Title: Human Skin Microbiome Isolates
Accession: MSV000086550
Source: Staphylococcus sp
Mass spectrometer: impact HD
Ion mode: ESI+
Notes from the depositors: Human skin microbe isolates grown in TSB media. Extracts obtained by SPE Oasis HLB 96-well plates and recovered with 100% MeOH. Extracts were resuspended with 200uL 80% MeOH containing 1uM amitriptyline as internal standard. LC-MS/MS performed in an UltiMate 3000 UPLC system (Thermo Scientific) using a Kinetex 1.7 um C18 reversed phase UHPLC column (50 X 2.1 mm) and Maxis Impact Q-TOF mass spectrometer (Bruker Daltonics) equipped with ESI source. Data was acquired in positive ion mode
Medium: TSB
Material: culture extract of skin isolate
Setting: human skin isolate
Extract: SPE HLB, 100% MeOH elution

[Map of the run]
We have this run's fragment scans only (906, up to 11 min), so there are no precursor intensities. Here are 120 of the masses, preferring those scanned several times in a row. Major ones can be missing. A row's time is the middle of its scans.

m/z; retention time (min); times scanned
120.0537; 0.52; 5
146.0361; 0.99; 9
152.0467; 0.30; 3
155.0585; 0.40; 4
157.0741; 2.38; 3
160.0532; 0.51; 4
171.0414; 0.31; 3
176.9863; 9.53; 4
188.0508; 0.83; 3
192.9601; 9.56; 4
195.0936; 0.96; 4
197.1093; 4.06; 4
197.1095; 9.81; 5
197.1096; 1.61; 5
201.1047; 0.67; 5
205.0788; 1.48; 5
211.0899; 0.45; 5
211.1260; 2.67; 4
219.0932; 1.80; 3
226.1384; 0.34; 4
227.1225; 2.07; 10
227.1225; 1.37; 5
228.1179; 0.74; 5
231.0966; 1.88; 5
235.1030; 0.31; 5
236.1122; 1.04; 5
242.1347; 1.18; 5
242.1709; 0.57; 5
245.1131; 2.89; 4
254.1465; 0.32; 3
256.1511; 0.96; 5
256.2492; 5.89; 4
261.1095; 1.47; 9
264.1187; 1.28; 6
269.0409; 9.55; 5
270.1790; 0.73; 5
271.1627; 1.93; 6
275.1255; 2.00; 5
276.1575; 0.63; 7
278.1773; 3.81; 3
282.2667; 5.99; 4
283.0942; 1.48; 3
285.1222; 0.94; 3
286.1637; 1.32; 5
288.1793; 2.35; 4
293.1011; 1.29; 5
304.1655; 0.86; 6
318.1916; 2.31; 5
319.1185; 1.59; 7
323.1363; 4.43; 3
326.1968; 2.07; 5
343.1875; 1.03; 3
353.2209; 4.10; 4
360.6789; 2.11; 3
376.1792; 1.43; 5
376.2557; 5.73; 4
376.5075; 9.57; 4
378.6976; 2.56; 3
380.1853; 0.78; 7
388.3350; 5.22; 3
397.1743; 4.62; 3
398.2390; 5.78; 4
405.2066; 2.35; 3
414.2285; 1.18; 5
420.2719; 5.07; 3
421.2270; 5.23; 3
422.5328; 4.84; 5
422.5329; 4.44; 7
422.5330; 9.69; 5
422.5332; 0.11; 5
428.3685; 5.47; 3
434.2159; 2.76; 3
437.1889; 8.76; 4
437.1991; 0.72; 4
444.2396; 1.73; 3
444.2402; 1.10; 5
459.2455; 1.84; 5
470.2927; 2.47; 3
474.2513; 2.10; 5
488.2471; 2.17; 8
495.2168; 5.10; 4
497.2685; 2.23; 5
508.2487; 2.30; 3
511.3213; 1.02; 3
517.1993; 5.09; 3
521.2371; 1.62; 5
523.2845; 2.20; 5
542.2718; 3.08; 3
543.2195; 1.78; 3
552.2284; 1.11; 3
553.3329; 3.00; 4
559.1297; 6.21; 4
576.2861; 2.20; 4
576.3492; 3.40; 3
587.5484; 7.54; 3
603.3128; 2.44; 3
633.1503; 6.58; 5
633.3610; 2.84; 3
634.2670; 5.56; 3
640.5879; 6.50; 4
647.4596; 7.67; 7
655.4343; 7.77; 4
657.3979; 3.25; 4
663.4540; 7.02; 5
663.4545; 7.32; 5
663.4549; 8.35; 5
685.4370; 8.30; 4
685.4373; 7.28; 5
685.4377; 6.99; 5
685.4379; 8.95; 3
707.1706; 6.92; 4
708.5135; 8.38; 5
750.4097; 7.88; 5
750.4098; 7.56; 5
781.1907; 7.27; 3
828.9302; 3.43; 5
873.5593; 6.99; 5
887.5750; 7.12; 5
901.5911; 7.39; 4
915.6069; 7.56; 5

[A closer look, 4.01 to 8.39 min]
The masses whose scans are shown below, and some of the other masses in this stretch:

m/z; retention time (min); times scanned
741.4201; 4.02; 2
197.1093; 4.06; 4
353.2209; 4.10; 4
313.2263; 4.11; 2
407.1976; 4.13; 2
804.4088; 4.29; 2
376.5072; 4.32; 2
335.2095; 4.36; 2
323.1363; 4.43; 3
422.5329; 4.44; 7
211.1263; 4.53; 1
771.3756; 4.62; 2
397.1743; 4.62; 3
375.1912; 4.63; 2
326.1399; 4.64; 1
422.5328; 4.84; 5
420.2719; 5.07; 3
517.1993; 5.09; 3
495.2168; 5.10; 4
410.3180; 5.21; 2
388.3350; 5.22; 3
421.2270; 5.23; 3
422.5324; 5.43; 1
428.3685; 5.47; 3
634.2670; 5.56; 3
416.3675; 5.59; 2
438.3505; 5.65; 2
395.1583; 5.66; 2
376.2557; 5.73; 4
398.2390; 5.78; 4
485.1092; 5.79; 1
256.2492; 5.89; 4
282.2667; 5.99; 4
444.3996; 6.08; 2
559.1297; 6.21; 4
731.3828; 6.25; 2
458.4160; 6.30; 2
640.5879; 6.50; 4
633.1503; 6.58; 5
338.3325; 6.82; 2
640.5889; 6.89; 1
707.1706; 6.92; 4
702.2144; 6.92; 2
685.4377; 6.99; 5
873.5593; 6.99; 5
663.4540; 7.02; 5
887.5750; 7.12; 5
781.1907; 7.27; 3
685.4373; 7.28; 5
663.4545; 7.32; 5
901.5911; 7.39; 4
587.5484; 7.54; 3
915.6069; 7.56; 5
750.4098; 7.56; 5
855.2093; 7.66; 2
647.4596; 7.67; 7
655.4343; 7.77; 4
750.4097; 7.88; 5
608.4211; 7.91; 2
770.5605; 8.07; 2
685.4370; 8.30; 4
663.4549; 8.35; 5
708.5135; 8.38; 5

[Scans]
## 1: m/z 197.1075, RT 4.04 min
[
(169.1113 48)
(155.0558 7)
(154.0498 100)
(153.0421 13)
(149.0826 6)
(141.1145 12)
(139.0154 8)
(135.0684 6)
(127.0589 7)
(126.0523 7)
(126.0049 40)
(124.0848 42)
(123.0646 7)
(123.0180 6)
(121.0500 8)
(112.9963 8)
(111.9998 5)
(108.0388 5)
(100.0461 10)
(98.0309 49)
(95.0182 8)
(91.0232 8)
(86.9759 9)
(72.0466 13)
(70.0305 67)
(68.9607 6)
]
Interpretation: Precursor loses CO to 169.1113.

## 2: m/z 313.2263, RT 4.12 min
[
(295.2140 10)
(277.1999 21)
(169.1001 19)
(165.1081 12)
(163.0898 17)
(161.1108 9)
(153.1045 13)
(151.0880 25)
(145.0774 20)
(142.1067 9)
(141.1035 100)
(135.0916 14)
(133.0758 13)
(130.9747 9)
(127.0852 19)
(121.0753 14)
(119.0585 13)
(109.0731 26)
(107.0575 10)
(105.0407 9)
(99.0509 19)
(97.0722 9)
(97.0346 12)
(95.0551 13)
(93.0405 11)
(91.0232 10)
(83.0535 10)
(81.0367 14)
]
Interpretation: Low-mass fragments fit 135.0916 C8H11N2+, 133.0758 C8H9N2+.

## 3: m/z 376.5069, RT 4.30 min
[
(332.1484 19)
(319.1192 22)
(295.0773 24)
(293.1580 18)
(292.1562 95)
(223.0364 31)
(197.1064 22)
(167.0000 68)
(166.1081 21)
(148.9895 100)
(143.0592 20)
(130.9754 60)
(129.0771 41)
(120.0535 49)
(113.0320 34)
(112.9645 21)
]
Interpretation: Reads as inorganic or metal-containing ion. A better scan would help confirm this. Confidence 0.78.

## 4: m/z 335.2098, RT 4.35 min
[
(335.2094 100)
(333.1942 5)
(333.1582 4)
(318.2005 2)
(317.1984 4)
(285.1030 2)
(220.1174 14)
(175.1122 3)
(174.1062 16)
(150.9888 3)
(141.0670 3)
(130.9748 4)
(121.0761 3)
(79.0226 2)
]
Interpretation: Precursor loses H2O to 317.1984. Low-mass fragments fit 121.0761 C7H9N2+.

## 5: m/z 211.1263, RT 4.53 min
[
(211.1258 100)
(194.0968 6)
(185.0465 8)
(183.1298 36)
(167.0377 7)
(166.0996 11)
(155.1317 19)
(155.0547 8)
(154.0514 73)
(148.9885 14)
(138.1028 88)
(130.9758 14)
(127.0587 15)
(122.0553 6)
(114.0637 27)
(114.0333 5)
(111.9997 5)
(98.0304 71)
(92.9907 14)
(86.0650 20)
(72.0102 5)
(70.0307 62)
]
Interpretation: Precursor loses CO to 183.1298.

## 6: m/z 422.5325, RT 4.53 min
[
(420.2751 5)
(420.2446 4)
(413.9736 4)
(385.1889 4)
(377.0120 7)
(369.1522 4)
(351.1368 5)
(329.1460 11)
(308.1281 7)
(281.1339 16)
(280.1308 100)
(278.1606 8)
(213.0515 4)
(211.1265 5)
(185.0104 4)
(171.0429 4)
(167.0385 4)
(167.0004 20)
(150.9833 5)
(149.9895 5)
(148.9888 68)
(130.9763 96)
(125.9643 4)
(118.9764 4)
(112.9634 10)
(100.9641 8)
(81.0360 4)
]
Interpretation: Reads as inorganic or metal-containing ion. A better scan would help confirm this. Confidence 0.78.

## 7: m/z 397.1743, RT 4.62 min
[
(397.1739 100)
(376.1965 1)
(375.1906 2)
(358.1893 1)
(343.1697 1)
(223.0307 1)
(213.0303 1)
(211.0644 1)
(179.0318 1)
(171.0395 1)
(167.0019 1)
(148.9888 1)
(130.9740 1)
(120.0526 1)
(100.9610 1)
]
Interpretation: Ion formula probably C20H26N2NaO5+. A better scan would help confirm this.

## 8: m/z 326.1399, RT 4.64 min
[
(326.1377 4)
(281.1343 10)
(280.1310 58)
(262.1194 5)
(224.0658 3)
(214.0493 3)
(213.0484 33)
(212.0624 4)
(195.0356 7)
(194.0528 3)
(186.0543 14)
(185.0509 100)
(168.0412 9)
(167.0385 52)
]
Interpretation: Ion formula probably C19H20NO4+. Much of the strong signal is not assigned to this ion.

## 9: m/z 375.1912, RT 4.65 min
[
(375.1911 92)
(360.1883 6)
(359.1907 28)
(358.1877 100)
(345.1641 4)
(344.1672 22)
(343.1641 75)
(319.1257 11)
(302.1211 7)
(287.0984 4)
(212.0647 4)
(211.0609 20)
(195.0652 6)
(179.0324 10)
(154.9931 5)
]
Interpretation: Ion formula probably C20H27N2O5+. This ion alone may not settle the call. Confidence 0.52.
Fragment ions: 375.1911 = precursor; 358.1877 = C20H26N2O4+•; 343.1641 = C19H23N2O4+ loss of CH4O; 211.0609 = C10H11O5+; 195.0652 = C10H11O4+

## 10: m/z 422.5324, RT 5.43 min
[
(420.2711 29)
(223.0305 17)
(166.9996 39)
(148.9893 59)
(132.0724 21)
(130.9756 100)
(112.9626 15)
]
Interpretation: Reads as inorganic or metal-containing ion. Confidence 0.80.

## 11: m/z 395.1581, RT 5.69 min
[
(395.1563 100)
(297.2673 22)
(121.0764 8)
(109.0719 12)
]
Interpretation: Ion formula probably C20H24N2NaO5+. A better scan would help confirm this.

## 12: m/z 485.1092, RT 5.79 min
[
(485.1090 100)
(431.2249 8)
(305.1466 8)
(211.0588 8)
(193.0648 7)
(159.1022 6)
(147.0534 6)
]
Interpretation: Reads as siloxane background ion. A better scan would help confirm this. Confidence 0.93.

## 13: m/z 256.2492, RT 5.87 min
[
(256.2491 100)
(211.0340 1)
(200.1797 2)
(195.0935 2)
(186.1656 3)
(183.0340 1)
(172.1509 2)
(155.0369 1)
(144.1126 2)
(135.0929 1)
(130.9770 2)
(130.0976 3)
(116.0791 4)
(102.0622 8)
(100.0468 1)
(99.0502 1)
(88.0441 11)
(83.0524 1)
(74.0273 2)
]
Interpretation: No annotation.

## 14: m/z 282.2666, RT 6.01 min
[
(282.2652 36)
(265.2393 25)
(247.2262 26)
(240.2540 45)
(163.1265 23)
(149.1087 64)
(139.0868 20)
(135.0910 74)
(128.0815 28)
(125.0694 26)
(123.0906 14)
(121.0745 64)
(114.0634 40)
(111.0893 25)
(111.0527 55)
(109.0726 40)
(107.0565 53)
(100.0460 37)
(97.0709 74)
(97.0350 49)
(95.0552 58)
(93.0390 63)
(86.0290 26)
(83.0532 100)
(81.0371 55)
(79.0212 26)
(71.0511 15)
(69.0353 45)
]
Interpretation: Precursor loses NH3 to 265.2393.

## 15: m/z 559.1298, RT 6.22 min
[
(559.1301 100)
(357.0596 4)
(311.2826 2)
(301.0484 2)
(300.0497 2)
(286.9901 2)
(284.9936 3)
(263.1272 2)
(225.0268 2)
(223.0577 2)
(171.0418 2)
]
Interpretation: Ion formula probably C26H25ClN6NaO3S+. A better scan would help confirm this. Confidence 0.69.
Structure candidates for C26H25ClN6O3S [M+Na]+, most likely first: N#CCCN(C1CCCC1)S(=O)(=O)c1ccc(Nc2ncc3c(n2)-c2ccc(Cl)cc2NC(=O)C3)cc1 (8%); [C-]#[N+]CCN(C1CCCC1)S(=O)(=O)c1ccc(Nc2ncc3c(n2)-c2ccc(Cl)cc2NC(=O)C3)cc1 (3%); other (89%)

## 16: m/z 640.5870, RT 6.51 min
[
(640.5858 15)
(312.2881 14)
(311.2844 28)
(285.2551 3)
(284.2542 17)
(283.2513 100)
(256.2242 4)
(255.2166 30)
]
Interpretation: Ion formula probably C39H78NO5+. Confidence 0.69.

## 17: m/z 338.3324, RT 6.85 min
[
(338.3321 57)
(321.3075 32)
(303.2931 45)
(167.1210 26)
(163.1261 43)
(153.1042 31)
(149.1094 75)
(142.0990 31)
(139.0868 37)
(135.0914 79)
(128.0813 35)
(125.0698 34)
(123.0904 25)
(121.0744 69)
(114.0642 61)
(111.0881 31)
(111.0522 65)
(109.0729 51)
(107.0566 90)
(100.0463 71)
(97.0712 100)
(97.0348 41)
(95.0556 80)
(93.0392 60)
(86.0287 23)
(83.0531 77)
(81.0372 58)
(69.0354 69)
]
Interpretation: Low-mass fragments fit 135.0914 C8H11N2+, 128.0813 C5H10N3O+.

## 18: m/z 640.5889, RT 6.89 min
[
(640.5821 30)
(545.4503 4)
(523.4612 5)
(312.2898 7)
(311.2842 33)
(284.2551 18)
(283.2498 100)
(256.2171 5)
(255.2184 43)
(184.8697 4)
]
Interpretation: Ion formula probably C39H78NO5+. Confidence 0.69.

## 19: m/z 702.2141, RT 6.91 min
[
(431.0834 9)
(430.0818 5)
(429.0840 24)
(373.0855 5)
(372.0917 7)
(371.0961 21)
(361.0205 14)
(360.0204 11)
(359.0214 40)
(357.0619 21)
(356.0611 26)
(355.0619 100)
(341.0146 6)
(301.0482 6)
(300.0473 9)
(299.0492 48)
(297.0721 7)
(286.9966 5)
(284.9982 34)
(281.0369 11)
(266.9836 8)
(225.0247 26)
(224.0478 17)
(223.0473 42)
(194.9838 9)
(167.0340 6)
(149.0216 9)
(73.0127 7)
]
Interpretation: Ranked ion formulas (unconfirmed): C28H42NNaO16P+ 0.10.

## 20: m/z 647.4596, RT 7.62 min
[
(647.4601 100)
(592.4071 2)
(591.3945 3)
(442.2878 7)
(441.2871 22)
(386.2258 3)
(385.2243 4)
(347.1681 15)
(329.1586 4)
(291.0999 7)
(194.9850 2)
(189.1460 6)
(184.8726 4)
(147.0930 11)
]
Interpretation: The ion is C42H64O3P+. A better scan would help confirm this.

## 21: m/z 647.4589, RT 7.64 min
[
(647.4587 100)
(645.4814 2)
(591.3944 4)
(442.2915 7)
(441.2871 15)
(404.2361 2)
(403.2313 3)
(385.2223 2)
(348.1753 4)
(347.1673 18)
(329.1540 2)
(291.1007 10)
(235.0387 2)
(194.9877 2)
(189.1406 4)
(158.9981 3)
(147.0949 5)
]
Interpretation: The ion is C42H64O3P+. A better scan would help confirm this.

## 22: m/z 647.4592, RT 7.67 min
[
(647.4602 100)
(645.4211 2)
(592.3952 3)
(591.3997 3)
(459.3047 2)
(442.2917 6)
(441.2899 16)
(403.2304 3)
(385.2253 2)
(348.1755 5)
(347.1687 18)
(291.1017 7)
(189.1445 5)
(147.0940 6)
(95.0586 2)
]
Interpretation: The ion is C42H64O3P+. A better scan would help confirm this.

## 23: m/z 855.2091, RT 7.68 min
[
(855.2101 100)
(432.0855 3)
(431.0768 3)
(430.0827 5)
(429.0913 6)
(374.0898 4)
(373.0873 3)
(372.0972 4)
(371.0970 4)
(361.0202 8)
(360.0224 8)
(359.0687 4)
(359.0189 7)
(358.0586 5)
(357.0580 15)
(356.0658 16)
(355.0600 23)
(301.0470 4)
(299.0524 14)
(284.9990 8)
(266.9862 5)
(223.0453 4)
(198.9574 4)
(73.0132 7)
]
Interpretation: Ion formula probably C42H40NaO18+. A better scan would help confirm this. Confidence 0.77.
Fragment ions: 855.2101 = precursor; 431.0768 = C24H15O8+; 372.0972 = C21H17NaO5+•; 371.0970 = C16H19O10+; 361.0202 = C16H9O10+; 359.0687 = C23H12NaO3+; 357.0580 = C16H14NaO8+; 356.0658 = C20H13NaO5+•; 301.0470 = C17H10NaO4+; 299.0524 = C14H12NaO6+; 223.0453 = C7H11O8+

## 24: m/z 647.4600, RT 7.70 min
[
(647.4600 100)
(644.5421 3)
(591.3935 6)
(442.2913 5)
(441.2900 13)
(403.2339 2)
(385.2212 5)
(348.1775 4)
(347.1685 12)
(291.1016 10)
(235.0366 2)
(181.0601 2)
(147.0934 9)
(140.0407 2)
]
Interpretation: The ion is C42H64O3P+. A better scan would help confirm this.

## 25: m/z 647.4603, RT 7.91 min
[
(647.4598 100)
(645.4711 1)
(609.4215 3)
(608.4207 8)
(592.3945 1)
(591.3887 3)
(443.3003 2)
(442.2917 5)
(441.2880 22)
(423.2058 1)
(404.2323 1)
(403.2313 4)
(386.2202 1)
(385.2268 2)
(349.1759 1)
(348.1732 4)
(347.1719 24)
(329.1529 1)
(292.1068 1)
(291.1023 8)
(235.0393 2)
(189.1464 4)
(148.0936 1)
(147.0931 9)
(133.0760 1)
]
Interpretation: Ion formula probably C42H64O3P+. The call may need more than this one scan.

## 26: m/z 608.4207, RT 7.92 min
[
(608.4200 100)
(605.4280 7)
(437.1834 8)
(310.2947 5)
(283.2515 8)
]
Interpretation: Ion formula probably C31H64NO6P2+. A better scan would help confirm this.

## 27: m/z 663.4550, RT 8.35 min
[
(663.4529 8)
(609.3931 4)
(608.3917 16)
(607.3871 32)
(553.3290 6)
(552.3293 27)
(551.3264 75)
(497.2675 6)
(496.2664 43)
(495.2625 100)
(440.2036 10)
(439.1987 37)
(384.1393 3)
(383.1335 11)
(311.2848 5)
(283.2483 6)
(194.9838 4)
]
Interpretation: The ion is C42H64O4P+. A better scan would help confirm this.

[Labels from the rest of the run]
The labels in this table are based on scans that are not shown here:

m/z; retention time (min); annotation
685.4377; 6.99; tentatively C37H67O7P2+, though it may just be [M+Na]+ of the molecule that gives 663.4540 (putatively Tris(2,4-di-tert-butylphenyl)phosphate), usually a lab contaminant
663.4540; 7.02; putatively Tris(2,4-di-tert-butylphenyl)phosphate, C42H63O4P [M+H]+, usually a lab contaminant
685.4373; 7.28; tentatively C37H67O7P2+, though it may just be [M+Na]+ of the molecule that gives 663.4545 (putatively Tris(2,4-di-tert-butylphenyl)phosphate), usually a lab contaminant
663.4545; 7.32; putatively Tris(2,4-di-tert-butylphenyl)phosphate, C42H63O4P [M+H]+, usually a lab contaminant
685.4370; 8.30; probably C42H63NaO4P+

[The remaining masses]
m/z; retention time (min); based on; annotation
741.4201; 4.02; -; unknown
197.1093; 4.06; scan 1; unknown
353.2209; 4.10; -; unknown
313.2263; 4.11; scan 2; unknown
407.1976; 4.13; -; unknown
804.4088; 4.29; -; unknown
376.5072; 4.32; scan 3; probably an inorganic or metal-containing ion
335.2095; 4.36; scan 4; unknown
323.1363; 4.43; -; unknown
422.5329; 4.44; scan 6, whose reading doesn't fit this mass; unknown
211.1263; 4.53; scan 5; unknown
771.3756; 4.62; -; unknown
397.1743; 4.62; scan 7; tentatively C20H26N2NaO5+
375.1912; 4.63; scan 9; tentatively C20H27N2O5+
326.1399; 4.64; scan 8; tentatively C19H20NO4+ (the spectrum may be mixed)
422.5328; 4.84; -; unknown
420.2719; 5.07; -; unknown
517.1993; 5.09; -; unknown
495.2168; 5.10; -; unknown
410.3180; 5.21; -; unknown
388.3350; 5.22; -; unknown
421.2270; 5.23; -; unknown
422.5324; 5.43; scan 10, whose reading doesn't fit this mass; unknown
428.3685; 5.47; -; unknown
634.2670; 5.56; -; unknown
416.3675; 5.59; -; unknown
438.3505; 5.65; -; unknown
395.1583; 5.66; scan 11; tentatively C20H24N2NaO5+
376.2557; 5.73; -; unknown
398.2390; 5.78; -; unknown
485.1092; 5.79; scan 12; probably a siloxane background ion
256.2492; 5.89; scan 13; unknown
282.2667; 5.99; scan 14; unknown
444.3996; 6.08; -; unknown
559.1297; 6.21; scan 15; tentatively C26H25ClN6NaO3S+
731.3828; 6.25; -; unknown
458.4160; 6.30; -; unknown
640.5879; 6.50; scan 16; tentatively C39H78NO5+
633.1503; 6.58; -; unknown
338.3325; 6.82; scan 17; unknown
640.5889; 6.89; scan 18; tentatively C39H78NO5+
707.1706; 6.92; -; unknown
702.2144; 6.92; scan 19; unknown
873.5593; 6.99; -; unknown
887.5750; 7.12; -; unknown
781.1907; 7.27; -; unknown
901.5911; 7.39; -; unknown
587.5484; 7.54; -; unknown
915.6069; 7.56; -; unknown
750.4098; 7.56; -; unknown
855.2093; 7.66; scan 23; tentatively C42H40NaO18+
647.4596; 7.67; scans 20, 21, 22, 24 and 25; probably C42H64O3P+
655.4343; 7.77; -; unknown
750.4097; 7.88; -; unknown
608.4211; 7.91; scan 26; tentatively C31H64NO6P2+
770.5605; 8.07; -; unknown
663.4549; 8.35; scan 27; probably C42H64O4P+
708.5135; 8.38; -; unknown